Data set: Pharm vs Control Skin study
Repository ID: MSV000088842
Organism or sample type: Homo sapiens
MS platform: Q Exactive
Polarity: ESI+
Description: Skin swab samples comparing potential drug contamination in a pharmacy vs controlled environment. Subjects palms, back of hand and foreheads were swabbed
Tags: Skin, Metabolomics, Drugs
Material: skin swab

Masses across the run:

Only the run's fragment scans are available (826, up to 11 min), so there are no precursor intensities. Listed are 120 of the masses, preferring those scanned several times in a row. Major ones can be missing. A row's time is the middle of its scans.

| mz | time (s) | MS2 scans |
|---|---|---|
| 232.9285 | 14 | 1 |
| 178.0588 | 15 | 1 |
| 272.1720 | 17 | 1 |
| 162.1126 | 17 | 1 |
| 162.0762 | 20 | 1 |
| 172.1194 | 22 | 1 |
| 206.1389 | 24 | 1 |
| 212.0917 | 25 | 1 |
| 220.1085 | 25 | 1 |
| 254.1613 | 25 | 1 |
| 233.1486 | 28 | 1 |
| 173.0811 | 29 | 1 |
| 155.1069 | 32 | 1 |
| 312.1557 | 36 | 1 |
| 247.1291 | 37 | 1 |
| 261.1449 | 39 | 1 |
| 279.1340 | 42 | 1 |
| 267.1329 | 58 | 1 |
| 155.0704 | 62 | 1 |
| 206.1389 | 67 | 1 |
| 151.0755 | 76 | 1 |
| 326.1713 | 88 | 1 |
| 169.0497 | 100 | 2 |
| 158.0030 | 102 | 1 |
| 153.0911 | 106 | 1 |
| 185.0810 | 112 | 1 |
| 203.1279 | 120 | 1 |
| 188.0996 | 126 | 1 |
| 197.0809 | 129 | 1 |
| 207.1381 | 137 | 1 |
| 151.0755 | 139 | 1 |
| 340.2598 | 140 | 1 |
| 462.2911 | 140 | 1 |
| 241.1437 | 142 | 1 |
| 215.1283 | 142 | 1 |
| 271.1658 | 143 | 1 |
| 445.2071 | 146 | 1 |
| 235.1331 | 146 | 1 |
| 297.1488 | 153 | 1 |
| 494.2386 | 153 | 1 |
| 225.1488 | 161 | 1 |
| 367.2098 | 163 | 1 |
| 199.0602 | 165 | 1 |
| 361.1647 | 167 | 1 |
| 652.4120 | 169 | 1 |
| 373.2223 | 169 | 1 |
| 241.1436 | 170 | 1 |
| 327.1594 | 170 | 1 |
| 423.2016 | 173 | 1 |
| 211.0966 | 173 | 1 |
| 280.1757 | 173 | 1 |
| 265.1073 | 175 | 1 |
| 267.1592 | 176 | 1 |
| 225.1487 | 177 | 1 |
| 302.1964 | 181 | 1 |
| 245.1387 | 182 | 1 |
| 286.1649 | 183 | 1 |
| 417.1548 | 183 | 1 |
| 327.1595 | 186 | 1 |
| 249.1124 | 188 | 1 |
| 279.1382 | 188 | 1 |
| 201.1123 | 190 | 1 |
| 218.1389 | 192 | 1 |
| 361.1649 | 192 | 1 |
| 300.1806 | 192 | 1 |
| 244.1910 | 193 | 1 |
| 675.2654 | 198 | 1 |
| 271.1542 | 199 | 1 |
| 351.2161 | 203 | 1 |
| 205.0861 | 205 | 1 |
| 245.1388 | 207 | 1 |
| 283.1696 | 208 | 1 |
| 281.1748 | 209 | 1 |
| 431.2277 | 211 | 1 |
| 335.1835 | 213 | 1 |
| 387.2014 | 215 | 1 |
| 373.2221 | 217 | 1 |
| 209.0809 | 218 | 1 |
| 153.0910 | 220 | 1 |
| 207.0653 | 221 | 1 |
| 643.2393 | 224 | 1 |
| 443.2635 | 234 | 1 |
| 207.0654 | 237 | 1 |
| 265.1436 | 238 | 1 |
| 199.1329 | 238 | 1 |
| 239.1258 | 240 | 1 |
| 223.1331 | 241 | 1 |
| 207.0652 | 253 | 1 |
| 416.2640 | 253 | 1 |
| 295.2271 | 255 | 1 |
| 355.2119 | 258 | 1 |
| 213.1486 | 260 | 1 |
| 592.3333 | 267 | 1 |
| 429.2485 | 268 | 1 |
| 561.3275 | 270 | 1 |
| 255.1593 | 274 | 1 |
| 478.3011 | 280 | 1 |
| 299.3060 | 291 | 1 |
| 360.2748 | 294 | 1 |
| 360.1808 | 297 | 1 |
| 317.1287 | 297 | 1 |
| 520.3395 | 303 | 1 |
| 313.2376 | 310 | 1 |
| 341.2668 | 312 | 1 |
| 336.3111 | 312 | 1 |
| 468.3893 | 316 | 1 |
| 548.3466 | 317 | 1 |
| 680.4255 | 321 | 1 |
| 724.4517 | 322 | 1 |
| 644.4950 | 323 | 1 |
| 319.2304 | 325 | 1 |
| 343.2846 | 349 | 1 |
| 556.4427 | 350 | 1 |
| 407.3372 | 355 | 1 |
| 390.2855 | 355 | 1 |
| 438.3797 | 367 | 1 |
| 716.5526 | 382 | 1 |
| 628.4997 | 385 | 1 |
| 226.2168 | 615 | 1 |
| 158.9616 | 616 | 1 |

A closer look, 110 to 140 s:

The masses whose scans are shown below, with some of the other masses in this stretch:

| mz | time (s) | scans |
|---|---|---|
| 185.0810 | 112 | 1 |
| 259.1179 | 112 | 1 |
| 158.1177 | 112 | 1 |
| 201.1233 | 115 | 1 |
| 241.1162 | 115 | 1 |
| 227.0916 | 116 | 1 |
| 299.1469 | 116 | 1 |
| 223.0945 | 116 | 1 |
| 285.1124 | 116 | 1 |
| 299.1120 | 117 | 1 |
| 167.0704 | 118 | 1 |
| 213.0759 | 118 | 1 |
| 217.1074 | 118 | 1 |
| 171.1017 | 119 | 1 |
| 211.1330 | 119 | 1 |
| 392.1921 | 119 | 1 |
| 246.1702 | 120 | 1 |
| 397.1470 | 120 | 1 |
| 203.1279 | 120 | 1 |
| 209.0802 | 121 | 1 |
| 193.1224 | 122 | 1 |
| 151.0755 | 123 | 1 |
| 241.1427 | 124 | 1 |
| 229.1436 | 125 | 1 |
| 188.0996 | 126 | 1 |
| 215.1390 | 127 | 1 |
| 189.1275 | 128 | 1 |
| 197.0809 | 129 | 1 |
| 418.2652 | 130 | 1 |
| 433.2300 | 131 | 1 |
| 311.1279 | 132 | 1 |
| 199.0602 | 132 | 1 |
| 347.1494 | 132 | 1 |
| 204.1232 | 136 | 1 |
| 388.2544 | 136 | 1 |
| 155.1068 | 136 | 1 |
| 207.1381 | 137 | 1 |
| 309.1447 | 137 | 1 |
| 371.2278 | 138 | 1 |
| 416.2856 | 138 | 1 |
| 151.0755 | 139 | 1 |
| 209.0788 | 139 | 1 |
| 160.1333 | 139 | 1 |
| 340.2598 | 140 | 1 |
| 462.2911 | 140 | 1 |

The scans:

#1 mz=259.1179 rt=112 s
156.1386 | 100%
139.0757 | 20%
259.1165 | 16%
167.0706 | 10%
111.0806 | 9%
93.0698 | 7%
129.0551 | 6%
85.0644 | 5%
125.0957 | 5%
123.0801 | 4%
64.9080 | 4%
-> Ion formula C12H19O6+; adduct and structure open. This scan alone may not settle the call. Much of the strong signal is not assigned to this ion.

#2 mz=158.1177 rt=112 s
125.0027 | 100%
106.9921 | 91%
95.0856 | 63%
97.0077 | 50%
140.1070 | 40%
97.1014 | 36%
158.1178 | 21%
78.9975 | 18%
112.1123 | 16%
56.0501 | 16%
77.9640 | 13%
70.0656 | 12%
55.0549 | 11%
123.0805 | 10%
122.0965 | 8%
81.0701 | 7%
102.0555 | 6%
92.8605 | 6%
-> Ion formula C8H16NO2+; adduct and structure open. Much of the strong signal is not assigned to this ion.

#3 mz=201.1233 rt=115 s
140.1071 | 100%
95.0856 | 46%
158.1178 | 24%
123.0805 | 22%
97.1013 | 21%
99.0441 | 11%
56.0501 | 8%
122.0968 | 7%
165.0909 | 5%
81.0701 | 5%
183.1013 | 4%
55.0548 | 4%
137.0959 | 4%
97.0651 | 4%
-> Ion formula C9H17N2O3+; adduct and structure open.
Peak assignments:
158.1178 C8H16NO2+ loss of HNCO
140.1071 C8H14NO+ loss of CH3NO2
123.0805 C8H11O+ loss of CH6N2O2
122.0968 C8H12N+ loss of CH5NO3
99.0441 C5H7O2+ loss of C4H10N2O
97.1013 C7H13+ loss of C2H4N2O3
95.0856 C7H11+ loss of C2H6N2O3
81.0701 C6H9+ loss of C3H8N2O3
56.0501 C3H6N+ loss of C6H11NO3
55.0548 C4H7+ loss of C5H10N2O3

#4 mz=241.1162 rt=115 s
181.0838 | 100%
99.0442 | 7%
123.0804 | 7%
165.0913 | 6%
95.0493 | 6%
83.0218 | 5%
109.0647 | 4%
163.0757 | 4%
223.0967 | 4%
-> Small ions: 123.0804 C8H11O+, 99.0442 C5H7O2+. Formula: undetermined. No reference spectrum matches.

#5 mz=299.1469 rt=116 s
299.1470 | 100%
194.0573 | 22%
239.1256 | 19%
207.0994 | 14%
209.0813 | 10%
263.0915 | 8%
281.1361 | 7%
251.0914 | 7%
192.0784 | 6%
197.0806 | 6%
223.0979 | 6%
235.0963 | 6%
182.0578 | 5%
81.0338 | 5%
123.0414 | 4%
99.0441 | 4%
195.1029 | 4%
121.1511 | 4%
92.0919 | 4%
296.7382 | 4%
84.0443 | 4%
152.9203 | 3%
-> Tentative composition C13H24NaO6+.

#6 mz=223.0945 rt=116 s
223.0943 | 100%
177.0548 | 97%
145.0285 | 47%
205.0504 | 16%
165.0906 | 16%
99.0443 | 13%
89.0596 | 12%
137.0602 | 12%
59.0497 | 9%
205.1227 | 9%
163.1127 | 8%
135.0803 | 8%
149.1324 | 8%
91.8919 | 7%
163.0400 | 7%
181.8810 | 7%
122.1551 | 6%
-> Tentative composition C10H16NaO4+. This scan alone may not settle the call.

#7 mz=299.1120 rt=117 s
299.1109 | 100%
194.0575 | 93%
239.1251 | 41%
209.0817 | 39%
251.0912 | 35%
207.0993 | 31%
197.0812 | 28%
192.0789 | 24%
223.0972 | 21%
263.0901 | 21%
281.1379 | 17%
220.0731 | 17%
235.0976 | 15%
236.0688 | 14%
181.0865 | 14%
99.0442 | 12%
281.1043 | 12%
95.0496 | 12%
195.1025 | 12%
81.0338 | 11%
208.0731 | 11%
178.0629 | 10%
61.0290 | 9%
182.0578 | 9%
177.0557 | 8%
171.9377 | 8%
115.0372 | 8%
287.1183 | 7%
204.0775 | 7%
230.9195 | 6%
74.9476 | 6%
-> Tentative composition C14H19O7+.
Peak assignments:
299.1109 C14H19O7+ precursor
251.0912 C13H15O5+ loss of CH4O2
236.0688 C12H12O5+•
235.0976 C13H15O4+ loss of CH2O2 + H2O
223.0972 C12H15O4+ loss of C2H4O3
220.0731 C12H12O4+•
209.0817 C11H13O4+ loss of C3H6O3
208.0731 C11H12O4+•
197.0812 C10H13O4+ loss of C4H6O3
195.1025 C11H15O3+ loss of C3H4O4
194.0575 C10H10O4+•
192.0789 C11H12O3+•
181.0865 C10H13O3+ loss of C4H6O4
178.0629 C10H10O3+•
177.0557 C10H9O3+ loss of C4H10O4
99.0442 C5H7O2+
95.0496 C6H7O+
81.0338 C5H5O+
61.0290 C2H5O2+

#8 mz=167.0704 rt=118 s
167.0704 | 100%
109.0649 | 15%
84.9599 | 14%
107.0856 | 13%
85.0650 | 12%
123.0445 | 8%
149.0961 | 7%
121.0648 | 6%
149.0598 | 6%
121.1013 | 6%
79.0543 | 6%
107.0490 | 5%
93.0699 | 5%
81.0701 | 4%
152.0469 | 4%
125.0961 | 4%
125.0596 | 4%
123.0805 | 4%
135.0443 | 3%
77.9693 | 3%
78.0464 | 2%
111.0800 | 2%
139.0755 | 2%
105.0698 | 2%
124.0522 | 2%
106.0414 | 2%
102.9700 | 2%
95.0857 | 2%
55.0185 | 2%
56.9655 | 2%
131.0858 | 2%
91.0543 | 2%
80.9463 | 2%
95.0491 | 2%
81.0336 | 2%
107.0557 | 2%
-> Ion C9H11O3+, likely [M+H]+ of C9H10O3; structure open.
Peak assignments:
167.0704 C9H11O3+ precursor
152.0469 C8H8O3+•
149.0598 C9H9O2+ loss of H2O
139.0755 C8H11O2+ loss of CO
135.0443 C8H7O2+ loss of CH4O
125.0596 C7H9O2+ loss of C2H2O
124.0522 C7H8O2+•
123.0805 C8H11O+ loss of CO2
123.0445 C7H7O2+ loss of C2H4O
121.0648 C8H9O+ loss of CH2O2
111.0800 C7H11O+ loss of C2O2
109.0649 C7H9O+ loss of C2H2O2
107.0490 C7H7O+ loss of C2H4O2
106.0414 C7H6O+•
105.0698 C8H9+ loss of CH2O3
95.0857 C7H11+ loss of C2O3
95.0491 C6H7O+ loss of C3H4O2
93.0699 C7H9+ loss of C2H2O3
91.0543 C7H7+ loss of C2H4O3
85.0650 C5H9O+ loss of C4H2O2
81.0701 C6H9+ loss of C3H2O3
81.0336 C5H5O+ loss of C4H6O2
79.0543 C6H7+ loss of C3H4O3
78.0464 C6H6+•
55.0185 C3H3O+ loss of C6H8O2

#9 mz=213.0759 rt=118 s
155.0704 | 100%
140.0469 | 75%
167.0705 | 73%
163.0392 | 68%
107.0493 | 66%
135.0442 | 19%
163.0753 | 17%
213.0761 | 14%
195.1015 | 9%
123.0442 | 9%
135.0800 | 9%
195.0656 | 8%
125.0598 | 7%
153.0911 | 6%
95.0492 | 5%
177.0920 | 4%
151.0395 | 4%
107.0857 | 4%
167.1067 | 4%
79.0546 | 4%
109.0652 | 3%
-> [M+H]+ of C10H12O5; best candidate, uncertain: Danielone, COc1cc(C(=O)CO)cc(OC)c1O.
Ranked candidates for C10H12O5 [M+H]+:
Danielone, COc1cc(C(=O)CO)cc(OC)c1O (67%)
none of these (33%)
Peak assignments:
213.0761 C10H13O5+ precursor
195.0656 C10H11O4+ loss of H2O
167.0705 C9H11O3+ loss of CH2O2
163.0392 C9H7O3+
155.0704 C8H11O3+ loss of C2H2O2
151.0395 C8H7O3+ loss of C2H6O2
140.0469 C7H8O3+•
135.0800 C9H11O+ loss of CH2O4
135.0442 C8H7O2+ loss of C2H6O3
125.0598 C7H9O2+ loss of C3H4O3
123.0442 C7H7O2+ loss of C3H6O3
107.0857 C8H11+ loss of C2H2O5
107.0493 C7H7O+ loss of C3H6O4
95.0492 C6H7O+ loss of C4H6O4

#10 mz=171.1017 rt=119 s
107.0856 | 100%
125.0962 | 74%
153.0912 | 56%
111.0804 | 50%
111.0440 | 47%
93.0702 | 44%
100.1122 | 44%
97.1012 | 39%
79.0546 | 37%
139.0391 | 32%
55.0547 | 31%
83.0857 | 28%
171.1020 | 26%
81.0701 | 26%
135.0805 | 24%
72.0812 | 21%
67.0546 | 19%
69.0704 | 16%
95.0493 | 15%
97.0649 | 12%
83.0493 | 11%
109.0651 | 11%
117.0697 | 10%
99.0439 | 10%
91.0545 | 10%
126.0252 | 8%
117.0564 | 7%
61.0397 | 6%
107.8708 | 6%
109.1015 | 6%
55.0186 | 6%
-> Ion C9H15O3+, likely [M+H]+ of C9H14O3; structure open.
Peak assignments:
171.1020 C9H15O3+ precursor
153.0912 C9H13O2+ loss of H2O
135.0805 C9H11O+ loss of 2 H2O
125.0962 C8H13O+ loss of CH2O2
117.0697 C9H9+ loss of 3 H2O
111.0804 C7H11O+ loss of C2H4O2
111.0440 C6H7O2+ loss of C3H8O
109.1015 C8H13+ loss of CH2O3
109.0651 C7H9O+ loss of C2H6O2
107.0856 C8H11+ loss of CH2O2 + H2O
99.0439 C5H7O2+ loss of C4H8O
97.1012 C7H13+ loss of C2H2O3
97.0649 C6H9O+ loss of C3H6O2
95.0493 C6H7O+ loss of C3H8O2
93.0702 C7H9+ loss of C2H6O3
91.0545 C7H7+
83.0857 C6H11+ loss of C3H4O3
83.0493 C5H7O+ loss of C4H8O2
81.0701 C6H9+ loss of C3H6O3
79.0546 C6H7+ loss of C3H8O3
69.0704 C5H9+ loss of C4H6O3
67.0546 C5H7+ loss of C4H8O3
55.0547 C4H7+ loss of C5H8O3
55.0186 C3H3O+ loss of C6H12O2

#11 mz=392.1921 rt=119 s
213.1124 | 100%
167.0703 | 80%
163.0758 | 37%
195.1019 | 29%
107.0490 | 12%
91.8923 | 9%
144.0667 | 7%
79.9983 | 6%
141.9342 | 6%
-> Tentatively Dihydrosyringin, COc1cc(CCCO)cc(OC)c1OC1OC(CO)C(O)C(O)C1O or a related isomer (C17H26O9, [M+NH4]+).
Peak assignments:
213.1124 C11H17O4+ loss of C6H13NO5
195.1019 C11H15O3+ loss of C6H15NO6
167.0703 C9H11O3+
163.0758 C10H11O2+
107.0490 C7H7O+

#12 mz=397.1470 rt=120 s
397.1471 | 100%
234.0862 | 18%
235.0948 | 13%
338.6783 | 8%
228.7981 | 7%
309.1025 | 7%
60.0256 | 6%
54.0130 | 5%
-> Elutes with scan 11, and the two masses fit one molecule, C17H26O9, as [M+NH4]+ there and [M+Na]+ here. That would make the ion C17H26NaO9+.

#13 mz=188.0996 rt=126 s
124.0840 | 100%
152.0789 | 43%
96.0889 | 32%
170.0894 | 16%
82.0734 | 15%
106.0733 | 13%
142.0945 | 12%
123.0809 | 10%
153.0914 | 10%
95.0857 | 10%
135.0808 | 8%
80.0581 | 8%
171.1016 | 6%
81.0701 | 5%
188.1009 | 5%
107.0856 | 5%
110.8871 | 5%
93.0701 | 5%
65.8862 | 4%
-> Tentative composition C9H15O4+. The selected precursor is its M+1 isotope peak.

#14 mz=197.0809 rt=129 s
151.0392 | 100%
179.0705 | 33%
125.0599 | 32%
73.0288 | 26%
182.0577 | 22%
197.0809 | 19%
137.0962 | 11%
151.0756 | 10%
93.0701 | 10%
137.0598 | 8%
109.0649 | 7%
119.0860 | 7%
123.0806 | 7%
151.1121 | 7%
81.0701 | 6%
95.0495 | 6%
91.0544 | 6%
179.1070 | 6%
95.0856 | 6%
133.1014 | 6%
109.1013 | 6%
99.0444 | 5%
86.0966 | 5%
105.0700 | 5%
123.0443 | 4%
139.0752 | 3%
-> [M+H]+ of C10H12O4; best candidate, uncertain: beta-Hydroxypropiovanillone, COc1cc(C(=O)CCO)ccc1O.
Ranked candidates for C10H12O4 [M+H]+:
beta-Hydroxypropiovanillone, COc1cc(C(=O)CCO)ccc1O (55%)
3-hydroxy-1-(3-hydroxy-4-methoxyphenyl)propan-1-one, COc1ccc(C(=O)CCO)cc1O (3%)
none of these (42%)
Peak assignments:
197.0809 C10H13O4+ precursor
182.0577 C9H10O4+•
179.0705 C10H11O3+ loss of H2O
151.0756 C9H11O2+ loss of CH2O2
151.0392 C8H7O3+ loss of C2H6O
137.0598 C8H9O2+ loss of C2H4O2
125.0599 C7H9O2+ loss of C3H4O2
123.0806 C8H11O+ loss of C2H2O3
119.0860 C9H11+ loss of CH2O4
109.1013 C8H13+ loss of C2O4
109.0649 C7H9O+ loss of C3H4O3
105.0700 C8H9+ loss of C2H4O4
99.0444 C5H7O2+ loss of C5H6O2
95.0856 C7H11+ loss of C3H2O4
95.0495 C6H7O+ loss of C4H6O3
93.0701 C7H9+ loss of C3H4O4
91.0544 C7H7+ loss of C3H6O4
81.0701 C6H9+ loss of C4H4O4
73.0288 C3H5O2+ loss of C7H8O2

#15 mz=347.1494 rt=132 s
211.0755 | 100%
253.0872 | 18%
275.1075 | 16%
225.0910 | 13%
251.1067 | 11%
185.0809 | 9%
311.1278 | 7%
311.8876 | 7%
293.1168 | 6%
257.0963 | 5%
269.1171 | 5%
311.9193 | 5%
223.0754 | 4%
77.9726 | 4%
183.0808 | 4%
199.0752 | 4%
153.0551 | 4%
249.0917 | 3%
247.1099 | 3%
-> Tentatively Oc1ccc2cc1-c1cc(ccc1O)CC(O)C(O)CC(O)C(O)C2 or a related isomer (C19H22O6, [M+H]+).
Ranked candidates for C19H22O6 [M+H]+:
Oc1ccc2cc1-c1cc(ccc1O)CC(O)C(O)CC(O)C(O)C2 (35%)
Oc1ccc2cc1-c1cc(ccc1O)CC(O)C(O)C(O)CC(O)C2 (11%)
none of these (54%)
Peak assignments:
311.1278 C19H19O4+ loss of 2 H2O
293.1168 C19H17O3+ loss of 3 H2O
275.1075 C19H15O2+
269.1171 C17H17O3+ loss of C2H6O3
257.0963 C19H13O+
251.1067 C17H15O2+
225.0910 C15H13O2+ loss of C4H10O4
211.0755 C14H11O2+ loss of C5H12O4
185.0809 C9H13O4+ loss of C10H10O2
183.0808 C13H11O+ loss of C6H12O5

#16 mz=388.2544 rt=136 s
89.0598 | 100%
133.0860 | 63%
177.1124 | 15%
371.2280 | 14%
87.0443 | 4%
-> [M+NH4]+ of C16H34O9: Octaethylene glycol, OCCOCCOCCOCCOCCOCCOCCOCCO. Likely class: Organooxygen compounds.
Ranked candidates for C16H34O9 [M+NH4]+:
Octaethylene glycol, OCCOCCOCCOCCOCCOCCOCCOCCO (90%)
none of these (10%)
Peak assignments:
371.2280 C16H35O9+ loss of NH3
177.1124 C8H17O4+ from *CCOCCOCCOCCO
133.0860 C6H13O3+ from *CCOCCOCCO
89.0598 C4H9O2+ from *CCOCCO

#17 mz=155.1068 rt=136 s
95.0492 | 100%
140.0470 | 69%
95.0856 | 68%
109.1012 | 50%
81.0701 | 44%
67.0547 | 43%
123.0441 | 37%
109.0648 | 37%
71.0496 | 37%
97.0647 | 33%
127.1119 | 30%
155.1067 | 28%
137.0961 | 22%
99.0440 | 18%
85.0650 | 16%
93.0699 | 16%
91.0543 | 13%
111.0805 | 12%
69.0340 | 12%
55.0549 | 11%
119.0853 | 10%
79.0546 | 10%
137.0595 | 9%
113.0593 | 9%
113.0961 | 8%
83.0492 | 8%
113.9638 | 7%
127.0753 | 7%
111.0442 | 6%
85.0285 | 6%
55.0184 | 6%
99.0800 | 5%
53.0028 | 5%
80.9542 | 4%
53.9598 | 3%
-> Ion C9H15O2+, likely [M+H]+ of C9H14O2; structure open.
Peak assignments:
155.1067 C9H15O2+ precursor
137.0961 C9H13O+ loss of H2O
127.1119 C8H15O+ loss of CO
127.0753 C7H11O2+ loss of C2H4
119.0853 C9H11+ loss of 2 H2O
113.0961 C7H13O+ loss of C2H2O
113.0593 C6H9O2+ loss of C3H6
111.0805 C7H11O+ loss of C2H4O
111.0442 C6H7O2+ loss of C3H8
109.1012 C8H13+ loss of CH2O2
109.0648 C7H9O+ loss of C2H6O
99.0800 C6H11O+ loss of C3H4O
99.0440 C5H7O2+ loss of C4H8
97.0647 C6H9O+ loss of C3H6O
95.0856 C7H11+ loss of C2H4O2
95.0492 C6H7O+ loss of C3H8O
93.0699 C7H9+ loss of C2H6O2
91.0543 C7H7+
85.0650 C5H9O+ loss of C4H6O
85.0285 C4H5O2+ loss of C5H10
83.0492 C5H7O+ loss of C4H8O
81.0701 C6H9+ loss of C3H6O2
79.0546 C6H7+ loss of C3H8O2
71.0496 C4H7O+ loss of C5H8O
69.0340 C4H5O+ loss of C5H10O
67.0547 C5H7+ loss of C4H8O2
55.0549 C4H7+ loss of C5H8O2
55.0184 C3H3O+ loss of C6H12O
53.0028 C3HO+ loss of C6H14O

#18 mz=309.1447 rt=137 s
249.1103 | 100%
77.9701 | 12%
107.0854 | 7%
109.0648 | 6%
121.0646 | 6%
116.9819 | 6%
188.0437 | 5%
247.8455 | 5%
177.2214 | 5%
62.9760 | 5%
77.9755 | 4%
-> Small ions: 121.0646 C8H9O+, 109.0648 C7H9O+, 107.0854 C8H11+. Formula: undetermined. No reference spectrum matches.

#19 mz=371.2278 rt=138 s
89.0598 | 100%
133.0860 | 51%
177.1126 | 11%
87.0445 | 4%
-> Elutes with scan 16, and the two masses fit one molecule, C16H34O9, as [M+NH4]+ there and [M+H]+ here. That would make the ion C16H35O9+.
Peak assignments:
177.1126 C8H17O4+ loss of C8H18O5
133.0860 C6H13O3+
89.0598 C4H9O2+

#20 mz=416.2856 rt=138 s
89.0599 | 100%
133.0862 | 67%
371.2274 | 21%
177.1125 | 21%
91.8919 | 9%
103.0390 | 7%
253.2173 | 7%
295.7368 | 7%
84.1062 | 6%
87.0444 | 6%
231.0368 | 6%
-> Ion C18H42NO9+, likely [M+NH4]+ of C18H38O9; structure open. Likely class: Organooxygen compounds.
Ranked candidates for C18H38O9 [M+NH4]+:
3,6,9,12,15,18,21,24-octaoxahexacosan-1-ol, CCOCCOCCOCCOCCOCCOCCOCCOCCO (41%)
none of these (59%)
Peak assignments:
371.2274 C16H35O9+ loss of C2H7N
253.2173 C16H29O2+
177.1125 C8H17O4+
133.0862 C6H13O3+
103.0390 C4H7O3+
89.0599 C4H9O2+
87.0444 C4H7O2+

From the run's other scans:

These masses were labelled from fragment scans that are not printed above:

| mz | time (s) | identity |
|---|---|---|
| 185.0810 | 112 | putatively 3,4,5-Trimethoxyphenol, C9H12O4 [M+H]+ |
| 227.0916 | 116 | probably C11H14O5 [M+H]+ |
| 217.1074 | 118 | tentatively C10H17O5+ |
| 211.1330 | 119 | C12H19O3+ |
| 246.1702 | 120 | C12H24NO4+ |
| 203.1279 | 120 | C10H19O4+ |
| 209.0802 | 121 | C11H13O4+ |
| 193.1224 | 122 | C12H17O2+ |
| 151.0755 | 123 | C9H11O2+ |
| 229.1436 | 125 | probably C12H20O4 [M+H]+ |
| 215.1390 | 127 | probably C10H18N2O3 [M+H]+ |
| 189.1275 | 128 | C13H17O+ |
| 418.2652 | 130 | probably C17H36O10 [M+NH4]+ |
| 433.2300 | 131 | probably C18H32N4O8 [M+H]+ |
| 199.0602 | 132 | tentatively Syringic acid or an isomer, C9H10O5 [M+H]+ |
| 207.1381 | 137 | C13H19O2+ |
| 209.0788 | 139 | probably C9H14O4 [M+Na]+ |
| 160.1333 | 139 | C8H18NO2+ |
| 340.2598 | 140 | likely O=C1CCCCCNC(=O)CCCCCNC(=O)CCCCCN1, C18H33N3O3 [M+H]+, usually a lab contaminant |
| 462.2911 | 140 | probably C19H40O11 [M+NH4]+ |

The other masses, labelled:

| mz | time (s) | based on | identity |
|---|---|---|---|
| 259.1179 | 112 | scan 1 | probably C12H19O6+ (the spectrum may be mixed) |
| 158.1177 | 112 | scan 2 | probably C8H16NO2+ (the spectrum may be mixed) |
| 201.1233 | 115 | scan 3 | C9H17N2O3+ |
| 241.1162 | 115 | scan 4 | unknown |
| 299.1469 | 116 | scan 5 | tentatively C13H24NaO6+ |
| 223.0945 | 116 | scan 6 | tentatively C10H16NaO4+ |
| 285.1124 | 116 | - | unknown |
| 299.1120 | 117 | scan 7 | tentatively C14H19O7+ |
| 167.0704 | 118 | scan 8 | probably C9H10O3 [M+H]+ |
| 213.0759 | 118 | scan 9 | tentatively Danielone, C10H12O5 [M+H]+ |
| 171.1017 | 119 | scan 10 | probably C9H14O3 [M+H]+ |
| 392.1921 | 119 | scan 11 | tentatively Dihydrosyringin or an isomer, C17H26O9 [M+NH4]+ |
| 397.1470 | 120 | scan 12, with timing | probably [M+Na]+ of the molecule that gives 392.1921 (tentatively Dihydrosyringin or an isomer) |
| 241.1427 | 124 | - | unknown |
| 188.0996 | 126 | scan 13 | perhaps an isotope peak of C9H15O4+ |
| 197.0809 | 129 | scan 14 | tentatively beta-Hydroxypropiovanillone, C10H12O4 [M+H]+ |
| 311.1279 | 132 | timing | probably [M+H-2H2O]+ of the molecule that gives 347.1494 (tentatively Oc1ccc2cc1-c1cc(ccc1O)CC(O)C(O)CC(O)C(O)C2 or an isomer) |
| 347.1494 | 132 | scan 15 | tentatively Oc1ccc2cc1-c1cc(ccc1O)CC(O)C(O)CC(O)C(O)C2 or an isomer, C19H22O6 [M+H]+ |
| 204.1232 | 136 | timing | probably [M+NH4]+ of the molecule that gives 209.0788 (C9H14O4) |
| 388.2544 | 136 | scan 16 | Octaethylene glycol, C16H34O9 [M+NH4]+, usually a lab contaminant |
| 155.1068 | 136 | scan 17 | probably C9H14O2 [M+H]+ |
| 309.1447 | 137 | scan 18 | unknown |
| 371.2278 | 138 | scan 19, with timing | probably [M+H]+ of the molecule that gives 388.2544 (Octaethylene glycol), usually a lab contaminant |
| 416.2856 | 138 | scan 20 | probably C18H38O9 [M+NH4]+ |
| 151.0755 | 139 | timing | probably [M+H-2H2O]+ of the molecule that gives 209.0788 (C9H14O4) |

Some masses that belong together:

- At 119 s, 2 masses probably come from one molecule, tentatively Dihydrosyringin or an isomer (C17H26O9): 392.1921 [M+NH4]+ and 397.1470 [M+Na]+.
- At 132 s, 2 masses probably come from one molecule, tentatively Oc1ccc2cc1-c1cc(ccc1O)CC(O)C(O)CC(O)C(O)C2 or an isomer (C19H22O6): 347.1494 [M+H]+ and 311.1279 [M+H-2H2O]+.
- At 136 s, 2 masses probably come from one molecule, Octaethylene glycol (C16H34O9), usually a lab contaminant: 388.2544 [M+NH4]+ and 371.2278 [M+H]+.
- At 139 s, 3 masses probably come from one molecule, C9H14O4: 209.0788 [M+Na]+, 204.1232 [M+NH4]+ and 151.0755 [M+H-2H2O]+.